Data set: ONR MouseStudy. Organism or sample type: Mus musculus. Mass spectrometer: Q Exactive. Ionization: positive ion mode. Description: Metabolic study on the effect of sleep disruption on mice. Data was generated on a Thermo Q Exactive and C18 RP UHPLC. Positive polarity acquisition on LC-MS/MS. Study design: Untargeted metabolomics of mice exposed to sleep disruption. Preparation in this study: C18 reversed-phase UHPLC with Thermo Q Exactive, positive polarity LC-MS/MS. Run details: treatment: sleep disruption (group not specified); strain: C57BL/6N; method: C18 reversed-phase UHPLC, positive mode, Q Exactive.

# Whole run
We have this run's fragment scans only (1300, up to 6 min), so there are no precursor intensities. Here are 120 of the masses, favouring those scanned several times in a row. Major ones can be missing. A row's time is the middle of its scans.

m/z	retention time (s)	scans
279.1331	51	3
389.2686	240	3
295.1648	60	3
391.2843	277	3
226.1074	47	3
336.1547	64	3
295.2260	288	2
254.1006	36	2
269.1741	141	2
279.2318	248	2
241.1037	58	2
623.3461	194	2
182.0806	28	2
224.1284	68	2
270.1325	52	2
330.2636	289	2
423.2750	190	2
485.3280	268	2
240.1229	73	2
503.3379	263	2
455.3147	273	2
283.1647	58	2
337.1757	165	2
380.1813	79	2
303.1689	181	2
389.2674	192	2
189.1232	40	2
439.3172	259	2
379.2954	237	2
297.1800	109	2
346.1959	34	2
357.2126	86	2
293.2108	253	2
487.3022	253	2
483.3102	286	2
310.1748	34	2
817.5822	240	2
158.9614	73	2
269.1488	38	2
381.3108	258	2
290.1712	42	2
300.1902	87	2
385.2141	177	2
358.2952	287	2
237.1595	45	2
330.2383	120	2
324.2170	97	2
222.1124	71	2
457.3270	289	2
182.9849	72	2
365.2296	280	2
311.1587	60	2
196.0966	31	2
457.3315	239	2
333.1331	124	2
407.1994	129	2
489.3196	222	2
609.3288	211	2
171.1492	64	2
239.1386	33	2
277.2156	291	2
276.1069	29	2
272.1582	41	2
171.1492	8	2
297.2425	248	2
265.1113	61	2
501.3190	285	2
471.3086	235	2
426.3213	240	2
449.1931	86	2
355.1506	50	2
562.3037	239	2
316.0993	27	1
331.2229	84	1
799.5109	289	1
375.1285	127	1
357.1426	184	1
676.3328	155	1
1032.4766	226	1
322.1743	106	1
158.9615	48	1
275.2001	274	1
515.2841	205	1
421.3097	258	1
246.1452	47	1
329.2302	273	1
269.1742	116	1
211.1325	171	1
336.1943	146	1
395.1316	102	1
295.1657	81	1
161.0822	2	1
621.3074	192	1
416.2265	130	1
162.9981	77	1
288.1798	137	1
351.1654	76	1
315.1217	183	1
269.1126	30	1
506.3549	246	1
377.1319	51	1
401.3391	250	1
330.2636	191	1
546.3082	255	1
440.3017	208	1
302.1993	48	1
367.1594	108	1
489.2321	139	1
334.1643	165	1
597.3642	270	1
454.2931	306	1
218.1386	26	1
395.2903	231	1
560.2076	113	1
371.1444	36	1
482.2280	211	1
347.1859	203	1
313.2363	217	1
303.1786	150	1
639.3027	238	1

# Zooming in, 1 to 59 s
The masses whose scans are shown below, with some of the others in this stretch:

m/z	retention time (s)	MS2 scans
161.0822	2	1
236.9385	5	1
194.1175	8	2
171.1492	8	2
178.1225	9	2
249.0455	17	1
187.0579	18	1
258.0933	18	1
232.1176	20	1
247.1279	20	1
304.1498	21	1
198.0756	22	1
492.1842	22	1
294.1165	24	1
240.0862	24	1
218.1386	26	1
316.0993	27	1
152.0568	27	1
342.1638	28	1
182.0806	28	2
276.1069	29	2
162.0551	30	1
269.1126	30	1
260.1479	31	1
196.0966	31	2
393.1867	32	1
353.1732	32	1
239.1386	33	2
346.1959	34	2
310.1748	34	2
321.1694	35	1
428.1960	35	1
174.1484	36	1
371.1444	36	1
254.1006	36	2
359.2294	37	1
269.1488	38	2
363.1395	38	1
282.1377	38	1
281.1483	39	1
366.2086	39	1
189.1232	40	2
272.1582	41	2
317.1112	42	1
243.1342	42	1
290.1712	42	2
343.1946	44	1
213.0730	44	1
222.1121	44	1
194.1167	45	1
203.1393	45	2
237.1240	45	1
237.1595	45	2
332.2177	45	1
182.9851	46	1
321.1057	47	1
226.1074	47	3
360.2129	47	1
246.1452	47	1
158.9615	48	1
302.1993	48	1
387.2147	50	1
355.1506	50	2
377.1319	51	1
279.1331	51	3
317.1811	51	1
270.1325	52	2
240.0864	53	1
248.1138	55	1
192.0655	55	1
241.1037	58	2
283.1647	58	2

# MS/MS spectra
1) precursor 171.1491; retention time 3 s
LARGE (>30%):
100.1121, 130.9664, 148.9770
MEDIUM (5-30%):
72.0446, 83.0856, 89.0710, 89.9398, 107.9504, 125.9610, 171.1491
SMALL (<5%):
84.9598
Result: Best ion formula, uncertain: C9H19N2O+. Much of the strong signal is not assigned to this ion.

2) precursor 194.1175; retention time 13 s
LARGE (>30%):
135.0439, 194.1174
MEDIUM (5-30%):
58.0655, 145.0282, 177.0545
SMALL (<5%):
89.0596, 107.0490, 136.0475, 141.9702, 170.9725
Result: [M]+ of C11H16NO2; best candidate, uncertain: (4-carboxyphenyl)methyl-trimethylazanium, C[N+](C)(C)Cc1ccc(C(=O)O)cc1. Estimated probability 0.54.
Peak formulas, by exact mass: 58.0655: C3H8N+; 107.0490: C7H7O+ (C4H9NO lost); 135.0439: C8H7O2+ (C3H9N lost); 194.1174: C11H16NO2+ precursor
Possible structures for C11H16NO2 [M]+ (probability): (4-carboxyphenyl)methyl-trimethylazanium, C[N+](C)(C)Cc1ccc(C(=O)O)cc1, p=0.54; (3-carboxyphenyl)methyl-trimethylazanium, C[N+](C)(C)Cc1cccc(C(=O)O)c1, p=0.06; other, p=0.40

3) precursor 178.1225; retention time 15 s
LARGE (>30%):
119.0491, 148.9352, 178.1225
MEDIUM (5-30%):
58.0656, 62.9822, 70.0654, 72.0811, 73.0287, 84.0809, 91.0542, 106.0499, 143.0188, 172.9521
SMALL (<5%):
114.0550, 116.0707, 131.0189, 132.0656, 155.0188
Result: Ion C11H16NO+, likely [M+H]+ of C11H15NO; structure open. Estimated probability 0.86.
Peak formulas, by exact mass: 58.0656: C3H8N+; 70.0654: C4H8N+; 72.0811: C4H10N+; 84.0809: C5H10N+ (C6H6O lost); 91.0542: C7H7+ (C4H9NO lost); 119.0491: C8H7O+ (C3H9N lost); 178.1225: C11H16NO+ precursor

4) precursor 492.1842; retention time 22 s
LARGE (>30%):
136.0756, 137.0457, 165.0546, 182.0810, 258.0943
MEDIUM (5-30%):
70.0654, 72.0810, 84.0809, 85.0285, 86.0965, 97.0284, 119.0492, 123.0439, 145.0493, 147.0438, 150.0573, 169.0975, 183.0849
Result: Small ions: 86.0965 C5H12N+, 85.0285 C4H5O2+, 84.0809 C5H10N+, 72.0810 C4H10N+, 70.0654 C4H8N+.

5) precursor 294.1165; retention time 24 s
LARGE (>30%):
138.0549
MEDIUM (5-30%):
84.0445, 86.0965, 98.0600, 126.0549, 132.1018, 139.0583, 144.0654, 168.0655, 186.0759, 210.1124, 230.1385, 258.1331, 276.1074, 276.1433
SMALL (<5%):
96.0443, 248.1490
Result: [M+H]+ of C11H19NO8; best candidate, uncertain: N-Acetylmuramic Acid, CC(=O)NC1C(O)OC(CO)C(O)C1OC(C)C(=O)O. Estimated probability 0.62. Likely class: Organooxygen compounds.
Peak formulas, by exact mass: 84.0445: C4H6NO+; 86.0965: C5H12N+; 96.0443: C5H6NO+; 98.0600: C5H8NO+; 126.0549: C6H8NO2+; 132.1018: C6H14NO2+; 138.0549: C7H8NO2+; 144.0654: C6H10NO3+; 168.0655: C8H10NO3+; 186.0759: C8H12NO4+; 276.1074: C11H18NO7+ (H2O lost)
Possible structures for C11H19NO8 [M+H]+ (probability): N-Acetylmuramic Acid, CC(=O)NC1C(O)OC(CO)C(O)C1OC(C)C(=O)O, p=0.69; other, p=0.31

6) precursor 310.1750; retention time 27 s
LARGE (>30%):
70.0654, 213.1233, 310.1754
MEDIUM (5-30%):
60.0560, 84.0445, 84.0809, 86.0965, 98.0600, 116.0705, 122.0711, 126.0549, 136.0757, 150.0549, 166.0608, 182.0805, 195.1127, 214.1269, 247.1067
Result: Tentatively Pro-Pro-Pro, O=C(O)C1CCCN1C(=O)C1CCCN1C(=O)C1CCCN1 or a related isomer (C15H23N3O4, [M+H]+). Estimated probability 0.70. Likely class: Polypeptides.
Peak formulas, by exact mass: 70.0654: C4H8N+; 84.0445: C4H6NO+; 84.0809: C5H10N+; 86.0965: C5H12N+; 98.0600: C5H8NO+; 116.0705: C5H10NO2+; 122.0711: C6H8N3+; 126.0549: C6H8NO2+; 136.0757: C8H10NO+; 150.0549: C8H8NO2+; 166.0608: C7H8N3O2+; 182.0805: C9H12NO3+; 195.1127: C10H15N2O2+; 213.1233: C10H17N2O3+ (C5H7NO lost); 247.1067: C13H15N2O3+; 310.1754: C15H24N3O4+ precursor

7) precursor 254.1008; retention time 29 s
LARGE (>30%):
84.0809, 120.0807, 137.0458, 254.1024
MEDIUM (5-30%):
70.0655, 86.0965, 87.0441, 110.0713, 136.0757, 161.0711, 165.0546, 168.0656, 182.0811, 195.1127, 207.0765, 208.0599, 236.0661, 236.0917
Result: Best ion formula, uncertain: C12H16NO5+. A better scan would help confirm this. Estimated probability 0.79.
Peak formulas, by exact mass: 70.0655: C4H8N+; 84.0809: C5H10N+; 86.0965: C5H12N+; 87.0441: C4H7O2+; 120.0807: C8H10N+; 136.0757: C8H10NO+; 165.0546: C9H9O3+ (C3H7NO2 lost); 168.0656: C8H10NO3+ (C4H6O2 lost); 182.0811: C9H12NO3+ (C3H4O2 lost); 208.0599: C10H10NO4+ (C2H6O lost); 236.0917: C12H14NO4+ (H2O lost); 254.1024: C12H16NO5+ precursor

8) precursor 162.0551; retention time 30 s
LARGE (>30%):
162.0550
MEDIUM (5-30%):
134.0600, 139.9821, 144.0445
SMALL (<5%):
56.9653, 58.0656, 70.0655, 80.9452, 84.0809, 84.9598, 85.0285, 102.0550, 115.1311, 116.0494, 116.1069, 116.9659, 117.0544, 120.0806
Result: Ion C9H8NO2+, likely [M+H]+ of C9H7NO2; structure open.

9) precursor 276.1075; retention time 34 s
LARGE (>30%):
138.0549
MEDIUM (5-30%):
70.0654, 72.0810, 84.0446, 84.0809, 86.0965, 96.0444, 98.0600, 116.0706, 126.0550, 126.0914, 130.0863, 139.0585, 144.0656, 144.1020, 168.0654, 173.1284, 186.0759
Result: Appears at about the same time as scan 5, and together they fit one molecule, C11H19NO8, as [M+H]+ there and [M+H-H2O]+ here. So this ion is probably C11H18NO7+.
Peak formulas, by exact mass: 70.0654: C4H8N+; 72.0810: C4H10N+; 84.0446: C4H6NO+; 84.0809: C5H10N+; 86.0965: C5H12N+; 96.0444: C5H6NO+; 98.0600: C5H8NO+; 116.0706: C5H10NO2+; 126.0550: C6H8NO2+; 126.0914: C7H12NO+; 130.0863: C6H12NO2+; 138.0549: C7H8NO2+; 144.0656: C6H10NO3+; 144.1020: C7H14NO2+; 168.0654: C8H10NO3+; 186.0759: C8H12NO4+ (C3H6O3 lost)
Possible structures (probability): N-Acetylmuramic Acid, CC(=O)NC1C(O)OC(CO)C(O)C1OC(C)C(=O)O as [M+H-H2O]+, p=0.28; CC(O)=NC1C2OCC(O2)C(O)C1OC(C)C(=O)O as [M+H]+, p=0.25; C=CC(=O)N(C(C)=O)C1C(O)OC(CO)C(O)C1O as [M+H]+, p=0.23; other, p=0.24

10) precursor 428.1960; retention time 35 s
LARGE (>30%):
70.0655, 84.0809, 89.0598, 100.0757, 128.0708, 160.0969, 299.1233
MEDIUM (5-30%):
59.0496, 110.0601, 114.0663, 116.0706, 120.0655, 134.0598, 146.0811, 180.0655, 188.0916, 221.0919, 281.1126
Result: Small ions: 146.0811 C6H12NO3+, 120.0655 C4H10NO3+, 116.0706 C5H10NO2+, 89.0598 C4H9O2+, 84.0809 C5H10N+, 70.0655 C4H8N+, 59.0496 C3H7O+.

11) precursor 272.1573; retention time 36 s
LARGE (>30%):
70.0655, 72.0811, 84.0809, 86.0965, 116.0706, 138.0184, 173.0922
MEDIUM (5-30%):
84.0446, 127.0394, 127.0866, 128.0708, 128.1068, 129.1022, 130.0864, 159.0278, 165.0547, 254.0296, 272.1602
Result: Small ions: 116.0706 C5H10NO2+, 86.0965 C5H12N+, 84.0809 C5H10N+, 72.0811 C4H10N+, 70.0655 C4H8N+.

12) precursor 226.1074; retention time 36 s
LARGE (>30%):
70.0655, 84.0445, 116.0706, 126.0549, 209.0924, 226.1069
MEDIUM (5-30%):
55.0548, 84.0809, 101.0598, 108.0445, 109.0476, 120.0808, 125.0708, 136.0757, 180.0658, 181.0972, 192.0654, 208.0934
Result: Ion C11H16NO4+, likely [M+H]+ of C11H15NO4; structure open. Estimated probability 0.80.
Peak formulas, by exact mass: 55.0548: C4H7+; 70.0655: C4H8N+; 84.0445: C4H6NO+; 84.0809: C5H10N+; 101.0598: C5H9O2+; 108.0445: C6H6NO+; 116.0706: C5H10NO2+; 120.0808: C8H10N+; 126.0549: C6H8NO2+; 136.0757: C8H10NO+ (C3H6O3 lost); 180.0658: C9H10NO3+ (C2H6O lost); 192.0654: C10H10NO3+; 226.1069: C11H16NO4+ precursor

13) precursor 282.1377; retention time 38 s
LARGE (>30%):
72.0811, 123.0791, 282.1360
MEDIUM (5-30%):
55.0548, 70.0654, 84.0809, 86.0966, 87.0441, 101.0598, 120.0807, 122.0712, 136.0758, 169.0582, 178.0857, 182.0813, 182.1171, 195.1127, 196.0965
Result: Small ions: 120.0807 C8H10N+, 87.0441 C4H7O2+, 86.0966 C5H12N+, 84.0809 C5H10N+, 72.0811 C4H10N+, 70.0654 C4H8N+, 55.0548 C4H7+.

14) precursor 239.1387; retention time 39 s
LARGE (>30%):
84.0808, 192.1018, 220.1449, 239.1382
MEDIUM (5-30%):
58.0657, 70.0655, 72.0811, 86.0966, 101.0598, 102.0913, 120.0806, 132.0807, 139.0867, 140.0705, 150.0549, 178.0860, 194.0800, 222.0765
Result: Ion C12H19N2O3+, likely [M+H]+ of C12H18N2O3; structure open. Estimated probability 0.76.
Peak formulas, by exact mass: 58.0657: C3H8N+; 70.0655: C4H8N+; 72.0811: C4H10N+; 84.0808: C5H10N+; 86.0966: C5H12N+; 101.0598: C5H9O2+; 102.0913: C5H12NO+; 120.0806: C8H10N+; 132.0807: C9H10N+; 139.0867: C7H11N2O+; 140.0705: C7H10NO2+ (C5H9NO lost); 150.0549: C8H8NO2+ (C4H11NO lost); 178.0860: C10H12NO2+ (C2H7NO lost); 192.1018: C11H14NO2+ (CH5NO lost); 194.0800: C10H12NO3+ (C2H7N lost); 239.1382: C12H19N2O3+ precursor

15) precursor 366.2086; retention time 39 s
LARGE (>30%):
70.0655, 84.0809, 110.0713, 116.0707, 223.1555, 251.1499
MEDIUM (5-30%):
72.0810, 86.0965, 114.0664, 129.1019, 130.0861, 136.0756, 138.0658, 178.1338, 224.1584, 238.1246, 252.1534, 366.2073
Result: Small ions: 138.0658 C6H8N3O+, 116.0707 C5H10NO2+, 86.0965 C5H12N+, 84.0809 C5H10N+, 72.0810 C4H10N+, 70.0655 C4H8N+.

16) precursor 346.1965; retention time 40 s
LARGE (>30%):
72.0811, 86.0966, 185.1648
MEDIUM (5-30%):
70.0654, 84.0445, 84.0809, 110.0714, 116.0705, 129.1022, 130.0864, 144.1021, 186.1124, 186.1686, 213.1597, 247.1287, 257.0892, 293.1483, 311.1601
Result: Ion C15H28N3O6+, likely [M+H]+ of C15H27N3O6; structure open. Estimated probability 0.96. Likely class: Polypeptides.
Peak formulas, by exact mass: 70.0654: C4H8N+; 72.0811: C4H10N+; 84.0445: C4H6NO+; 84.0809: C5H10N+; 86.0966: C5H12N+; 110.0714: C5H8N3+; 116.0705: C5H10NO2+; 129.1022: C6H13N2O+; 130.0864: C6H12NO2+; 144.1021: C7H14NO2+; 185.1648: C10H21N2O+; 186.1124: C9H16NO3+; 213.1597: C11H21N2O2+; 247.1287: C10H19N2O5+ (C5H9NO lost); 293.1483: C15H21N2O4+ (2 H2O + NH3 lost); 311.1601: C15H23N2O5+ (H2O + NH3 lost)
Possible structures for C15H27N3O6 [M+H]+ (probability): Val-Leu-Asp, CC(C)CC(NC(=O)C(N)C(C)C)C(=O)NC(CC(=O)O)C(=O)O, p=0.11; Val-Ile-Asp, CCC(C)C(NC(=O)C(N)C(C)C)C(=O)NC(CC(=O)O)C(=O)O, p=0.05; Leu-Val-Asp, CC(C)CC(N)C(=O)NC(C(=O)NC(CC(=O)O)C(=O)O)C(C)C, p=0.03; other, p=0.81

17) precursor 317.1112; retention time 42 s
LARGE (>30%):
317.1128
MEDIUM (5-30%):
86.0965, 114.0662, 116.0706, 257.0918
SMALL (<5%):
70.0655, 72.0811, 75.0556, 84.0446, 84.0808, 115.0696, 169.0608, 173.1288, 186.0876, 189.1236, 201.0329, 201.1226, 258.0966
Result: Small ions: 116.0706 C5H10NO2+, 86.0965 C5H12N+, 84.0808 C5H10N+, 84.0446 C4H6NO+, 75.0556 C2H7N2O+, 72.0811 C4H10N+, 70.0655 C4H8N+.

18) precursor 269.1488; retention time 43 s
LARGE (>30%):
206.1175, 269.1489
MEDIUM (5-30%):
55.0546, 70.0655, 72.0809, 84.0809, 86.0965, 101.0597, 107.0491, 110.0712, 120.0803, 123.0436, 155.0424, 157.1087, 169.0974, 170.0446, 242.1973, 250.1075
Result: Ion C13H21N2O4+, likely [M+H]+ of C13H20N2O4; structure open. Estimated probability 0.72.
Peak formulas, by exact mass: 55.0546: C4H7+; 70.0655: C4H8N+; 72.0809: C4H10N+; 84.0809: C5H10N+; 86.0965: C5H12N+; 101.0597: C5H9O2+; 107.0491: C7H7O+; 120.0803: C8H10N+; 123.0436: C7H7O2+; 169.0974: C8H13N2O2+; 170.0446: C7H8NO4+ (C6H13N lost); 206.1175: C12H16NO2+ (CH5NO2 lost); 269.1489: C13H21N2O4+ precursor
Possible structures for C13H20N2O4 [M+H]+ (probability): NCCCCNC(Cc1ccc(O)c(O)c1)C(=O)O (in silico), p=0.17; C#CC1CCOC1C(=O)NCCCCC(N)C(=O)O, p=0.05; other, p=0.78

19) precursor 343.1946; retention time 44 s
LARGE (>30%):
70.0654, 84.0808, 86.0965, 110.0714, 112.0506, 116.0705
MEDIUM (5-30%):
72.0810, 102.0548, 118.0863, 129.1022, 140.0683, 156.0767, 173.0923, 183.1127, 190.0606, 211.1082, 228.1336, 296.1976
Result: Tentatively Leu-Asn-Pro, CC(C)CC(N)C(=O)NC(CC(N)=O)C(=O)N1CCCC1C(=O)O or a related isomer (C15H26N4O5, [M+H]+). Estimated probability 0.51.
Peak formulas, by exact mass: 70.0654: C4H8N+; 72.0810: C4H10N+; 84.0808: C5H10N+; 86.0965: C5H12N+; 102.0548: C4H8NO2+; 110.0714: C5H8N3+; 112.0506: C4H6N3O+; 116.0705: C5H10NO2+; 118.0863: C5H12NO2+; 129.1022: C6H13N2O+; 156.0767: C6H10N3O2+; 173.0923: C7H13N2O3+; 183.1127: C9H15N2O2+; 211.1082: C10H15N2O3+; 228.1336: C10H18N3O3+
Possible structures for C15H26N4O5 [M+H]+ (probability): Leu-Asn-Pro, CC(C)CC(N)C(=O)NC(CC(N)=O)C(=O)N1CCCC1C(=O)O, p=0.12; Ile-Asn-Pro, CCC(C)C(N)C(=O)NC(CC(N)=O)C(=O)N1CCCC1C(=O)O, p=0.06; other, p=0.82

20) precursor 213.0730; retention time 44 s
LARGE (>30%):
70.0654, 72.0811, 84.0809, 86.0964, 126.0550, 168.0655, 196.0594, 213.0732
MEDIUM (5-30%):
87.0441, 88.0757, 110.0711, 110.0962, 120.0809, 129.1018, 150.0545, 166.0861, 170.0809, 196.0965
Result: Small ions: 120.0809 C8H10N+, 87.0441 C4H7O2+, 70.0654 C4H8N+.

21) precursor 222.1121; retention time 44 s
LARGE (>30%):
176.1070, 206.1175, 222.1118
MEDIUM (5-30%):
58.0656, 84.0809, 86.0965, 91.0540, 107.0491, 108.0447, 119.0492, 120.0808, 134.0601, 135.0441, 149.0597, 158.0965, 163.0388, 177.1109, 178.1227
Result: Ion C12H16NO3+, likely [M+H]+ of C12H15NO3; structure open. Estimated probability 0.73.
Peak formulas, by exact mass: 58.0656: C3H8N+; 84.0809: C5H10N+; 86.0965: C5H12N+; 91.0540: C7H7+; 107.0491: C7H7O+; 108.0447: C6H6NO+; 119.0492: C8H7O+; 120.0808: C8H10N+; 134.0601: C8H8NO+ (C4H8O2 lost); 135.0441: C8H7O2+ (C4H9NO lost); 149.0597: C9H9O2+ (C3H7NO lost); 158.0965: C11H12N+ (CH2O2 + H2O lost); 163.0388: C9H7O3+ (C3H9N lost); 176.1070: C11H14NO+ (CH2O2 lost); 178.1227: C11H16NO+ (CO2 lost); 222.1118: C12H16NO3+ precursor

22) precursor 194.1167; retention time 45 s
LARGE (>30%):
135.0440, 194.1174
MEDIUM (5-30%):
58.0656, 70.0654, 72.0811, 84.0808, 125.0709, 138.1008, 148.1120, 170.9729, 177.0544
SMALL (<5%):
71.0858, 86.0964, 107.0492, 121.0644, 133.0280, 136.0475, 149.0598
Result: Ion C11H16NO2+, likely [M+H]+ of C11H15NO2; structure open. Estimated probability 0.80.
Peak formulas, by exact mass: 58.0656: C3H8N+; 70.0654: C4H8N+; 71.0858: C5H11+; 72.0811: C4H10N+; 84.0808: C5H10N+; 86.0964: C5H12N+; 107.0492: C7H7O+ (C4H9NO lost); 121.0644: C8H9O+ (C3H7NO lost); 135.0440: C8H7O2+ (C3H9N lost); 148.1120: C10H14N+ (CH2O2 lost); 149.0598: C9H9O2+ (C2H7N lost); 194.1174: C11H16NO2+ precursor

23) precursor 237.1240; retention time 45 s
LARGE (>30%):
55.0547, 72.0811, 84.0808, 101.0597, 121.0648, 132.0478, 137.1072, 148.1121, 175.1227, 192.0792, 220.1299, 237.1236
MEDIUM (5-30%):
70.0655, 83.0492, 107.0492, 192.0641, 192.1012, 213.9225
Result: Ion C12H17N2O3+, likely [M+H]+ of C12H16N2O3; structure open. Estimated probability 0.71.
Peak formulas, by exact mass: 55.0547: C4H7+; 70.0655: C4H8N+; 72.0811: C4H10N+; 83.0492: C5H7O+; 84.0808: C5H10N+; 101.0597: C5H9O2+; 107.0492: C7H7O+; 121.0648: C8H9O+; 137.1072: C8H13N2+; 148.1121: C10H14N+ (C2H3NO3 lost); 175.1227: C11H15N2+ (CH2O3 lost); 192.0792: C11H12O3+•; 192.1012: C11H14NO2+ (CH3NO lost); 237.1236: C12H17N2O3+ precursor

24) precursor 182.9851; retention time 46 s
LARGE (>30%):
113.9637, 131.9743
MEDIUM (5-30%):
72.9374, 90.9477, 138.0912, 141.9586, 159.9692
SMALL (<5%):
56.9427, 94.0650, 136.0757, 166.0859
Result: Reads as inorganic or metal-containing ion. Estimated probability 0.80.

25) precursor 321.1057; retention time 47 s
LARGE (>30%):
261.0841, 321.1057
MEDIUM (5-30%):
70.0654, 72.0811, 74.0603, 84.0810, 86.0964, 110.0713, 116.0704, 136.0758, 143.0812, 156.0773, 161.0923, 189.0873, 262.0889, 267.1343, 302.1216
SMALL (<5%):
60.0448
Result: Best ion formula, uncertain: C13H18N2NaO6+. This ion alone may not settle the call. Estimated probability 0.73.
Peak formulas, by exact mass: 60.0448: C2H6NO+; 70.0654: C4H8N+; 72.0811: C4H10N+; 74.0603: C3H8NO+; 84.0810: C5H10N+; 86.0964: C5H12N+; 116.0704: C5H10NO2+; 136.0758: C8H10NO+; 143.0812: C6H11N2O2+; 161.0923: C6H13N2O3+; 189.0873: C7H13N2O4+; 261.0841: C11H14N2NaO4+ (C2H4O2 lost); 321.1057: C13H18N2NaO6+ precursor

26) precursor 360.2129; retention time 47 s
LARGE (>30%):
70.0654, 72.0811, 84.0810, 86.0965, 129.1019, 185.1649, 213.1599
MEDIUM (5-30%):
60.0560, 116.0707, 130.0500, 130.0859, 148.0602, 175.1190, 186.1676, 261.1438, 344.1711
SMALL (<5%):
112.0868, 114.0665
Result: Ion C16H30N3O6+, likely [M+H]+ of C16H29N3O6; structure open. Estimated probability 0.97. Likely class: Polypeptides.
Peak formulas, by exact mass: 70.0654: C4H8N+; 72.0811: C4H10N+; 84.0810: C5H10N+; 86.0965: C5H12N+; 112.0868: C5H10N3+; 114.0665: C4H8N3O+; 116.0707: C5H10NO2+; 129.1019: C6H13N2O+; 130.0500: C5H8NO3+; 130.0859: C6H12NO2+; 148.0602: C5H10NO4+; 185.1649: C10H21N2O+; 213.1599: C11H21N2O2+; 261.1438: C11H21N2O5+ (C5H9NO lost)
Possible structures for C16H29N3O6 [M+H]+ (probability): Val-Ile-Glu, CCC(C)C(NC(=O)C(N)C(C)C)C(=O)NC(CCC(=O)O)C(=O)O, p=0.06; Leu-Val-Glu, CC(C)CC(N)C(=O)NC(C(=O)NC(CCC(=O)O)C(=O)O)C(C)C, p=0.04; Ile-Val-Glu, CCC(C)C(N)C(=O)NC(C(=O)NC(CCC(=O)O)C(=O)O)C(C)C, p=0.04; other, p=0.86

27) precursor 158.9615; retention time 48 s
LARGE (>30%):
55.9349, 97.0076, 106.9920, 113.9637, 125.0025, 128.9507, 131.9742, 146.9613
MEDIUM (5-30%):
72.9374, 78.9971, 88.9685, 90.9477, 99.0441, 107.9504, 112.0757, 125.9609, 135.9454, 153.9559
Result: Reads as salt cluster ion. Estimated probability 0.80.

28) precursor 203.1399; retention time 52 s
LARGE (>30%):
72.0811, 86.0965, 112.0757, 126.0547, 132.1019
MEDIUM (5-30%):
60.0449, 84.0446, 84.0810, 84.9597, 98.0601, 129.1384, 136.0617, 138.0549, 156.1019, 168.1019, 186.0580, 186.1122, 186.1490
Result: Ion C9H19N2O3+, likely [M+H]+ of C9H18N2O3; structure open. Estimated probability 0.80. Likely class: Carboxylic acids and derivatives.
Peak formulas, by exact mass: 60.0449: C2H6NO+; 72.0811: C4H10N+; 84.0446: C4H6NO+; 84.0810: C5H10N+; 86.0965: C5H12N+; 98.0601: C5H8NO+; 112.0757: C6H10NO+ (C3H9NO2 lost); 126.0547: C6H8NO2+; 129.1384: C7H17N2+ (C2H2O3 lost); 132.1019: C6H14NO2+ (C3H5NO lost); 156.1019: C8H14NO2+ (CH5NO lost); 168.1019: C9H14NO2+ (H2O + NH3 lost); 186.1122: C9H16NO3+ (NH3 lost)
Possible structures for C9H18N2O3 [M+H]+ (probability): 2-(3-aminopropanoylamino)-3-methylpentanoic acid, CCC(C)C(NC(=O)CCN)C(=O)O, p=0.05; Ala-Leu, CC(C)CC(NC(=O)C(C)N)C(=O)O, p=0.04; Ala-Ile, CCC(C)C(NC(=O)C(C)N)C(=O)O, p=0.04; other, p=0.87

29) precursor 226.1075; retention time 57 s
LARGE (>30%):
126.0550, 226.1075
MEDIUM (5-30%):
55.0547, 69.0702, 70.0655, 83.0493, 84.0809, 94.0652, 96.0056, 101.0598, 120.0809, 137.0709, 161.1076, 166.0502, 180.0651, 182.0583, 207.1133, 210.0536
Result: Ion C11H16NO4+, likely [M+H]+ of C11H15NO4; structure open. Estimated probability 0.82.
Peak formulas, by exact mass: 55.0547: C4H7+; 69.0702: C5H9+; 70.0655: C4H8N+; 83.0493: C5H7O+; 84.0809: C5H10N+; 94.0652: C6H8N+; 101.0598: C5H9O2+; 120.0809: C8H10N+; 126.0550: C6H8NO2+; 166.0502: C8H8NO3+ (C3H8O lost); 180.0651: C9H10NO3+ (C2H6O lost); 182.0583: C9H10O4+•; 226.1075: C11H16NO4+ precursor

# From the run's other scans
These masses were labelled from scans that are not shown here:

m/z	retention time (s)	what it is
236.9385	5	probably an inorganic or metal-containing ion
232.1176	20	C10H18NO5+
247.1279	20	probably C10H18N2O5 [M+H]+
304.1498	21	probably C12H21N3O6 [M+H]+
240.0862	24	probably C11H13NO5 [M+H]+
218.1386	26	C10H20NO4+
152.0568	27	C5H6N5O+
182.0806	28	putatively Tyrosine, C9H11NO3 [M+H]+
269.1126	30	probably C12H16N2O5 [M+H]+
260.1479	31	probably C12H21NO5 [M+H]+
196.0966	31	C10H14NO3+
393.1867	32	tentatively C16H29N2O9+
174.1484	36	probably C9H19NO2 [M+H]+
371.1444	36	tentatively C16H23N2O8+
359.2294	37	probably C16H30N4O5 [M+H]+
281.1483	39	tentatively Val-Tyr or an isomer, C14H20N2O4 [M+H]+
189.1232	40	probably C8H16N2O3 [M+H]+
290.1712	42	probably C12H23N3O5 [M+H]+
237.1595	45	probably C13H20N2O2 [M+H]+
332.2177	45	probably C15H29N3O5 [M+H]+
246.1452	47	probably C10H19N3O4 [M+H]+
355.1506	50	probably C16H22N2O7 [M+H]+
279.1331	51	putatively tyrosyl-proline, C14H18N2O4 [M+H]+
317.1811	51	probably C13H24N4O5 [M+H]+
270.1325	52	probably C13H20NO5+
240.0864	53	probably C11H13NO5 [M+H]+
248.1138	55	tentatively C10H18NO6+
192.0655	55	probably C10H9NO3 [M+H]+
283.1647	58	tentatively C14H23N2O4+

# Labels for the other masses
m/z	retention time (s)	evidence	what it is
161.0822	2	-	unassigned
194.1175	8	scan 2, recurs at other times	tentatively (4-carboxyphenyl)methyl-trimethylazanium, C11H16NO2 [M]+, usually a lab contaminant (perhaps background, or a peak's tail)
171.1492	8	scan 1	tentatively C9H19N2O+ (the spectrum may be mixed)
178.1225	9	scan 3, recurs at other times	probably C11H15NO [M+H]+ (perhaps background, or a peak's tail)
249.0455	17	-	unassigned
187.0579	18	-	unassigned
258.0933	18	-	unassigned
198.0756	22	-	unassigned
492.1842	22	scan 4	unassigned
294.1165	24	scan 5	tentatively N-Acetylmuramic Acid, C11H19NO8 [M+H]+
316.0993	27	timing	probably [M+Na]+ of the molecule that gives 294.1165 (tentatively N-Acetylmuramic Acid)
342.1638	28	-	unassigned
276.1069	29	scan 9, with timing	probably [M+H-H2O]+ of the molecule that gives 294.1165 (tentatively N-Acetylmuramic Acid)
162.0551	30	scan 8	probably C9H7NO2 [M+H]+
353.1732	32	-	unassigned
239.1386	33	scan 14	probably C12H18N2O3 [M+H]+
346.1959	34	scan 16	probably C15H27N3O6 [M+H]+
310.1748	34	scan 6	tentatively Pro-Pro-Pro or an isomer, C15H23N3O4 [M+H]+
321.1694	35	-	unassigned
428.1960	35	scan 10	unassigned
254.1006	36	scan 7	tentatively C12H16NO5+
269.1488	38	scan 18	probably C13H20N2O4 [M+H]+
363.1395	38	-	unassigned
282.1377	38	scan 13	unassigned
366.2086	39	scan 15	unassigned
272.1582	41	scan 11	unassigned
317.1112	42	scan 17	unassigned
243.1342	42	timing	probably [M+NH4]+ of the molecule that gives 226.1074 (C11H15NO4)
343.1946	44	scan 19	tentatively Leu-Asn-Pro or an isomer, C15H26N4O5 [M+H]+
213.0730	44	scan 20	unassigned
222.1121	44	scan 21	probably C12H15NO3 [M+H]+
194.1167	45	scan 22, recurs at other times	probably C11H15NO2 [M+H]+ (perhaps background, or a peak's tail)
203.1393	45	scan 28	probably C9H18N2O3 [M+H]+
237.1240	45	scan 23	probably C12H16N2O3 [M+H]+
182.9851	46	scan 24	probably an inorganic or metal-containing ion
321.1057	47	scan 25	tentatively C13H18N2NaO6+
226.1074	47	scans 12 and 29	probably C11H15NO4 [M+H]+
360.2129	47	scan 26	probably C16H29N3O6 [M+H]+
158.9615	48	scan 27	probably a salt cluster ion
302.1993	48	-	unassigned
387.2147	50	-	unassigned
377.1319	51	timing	probably [M+Na]+ of the molecule that gives 355.1506 (C16H22N2O7)
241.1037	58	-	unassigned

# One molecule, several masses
- At 24 s, 3 masses probably come from one molecule, tentatively N-Acetylmuramic Acid (C11H19NO8): 294.1165 [M+H]+, 316.0993 [M+Na]+ and 276.1069 [M+H-H2O]+.
- At 47 s, 2 masses probably come from one molecule, C11H15NO4: 226.1074 [M+H]+ and 243.1342 [M+NH4]+.
- At 50 s, 2 masses probably come from one molecule, C16H22N2O7: 355.1506 [M+H]+ and 377.1319 [M+Na]+.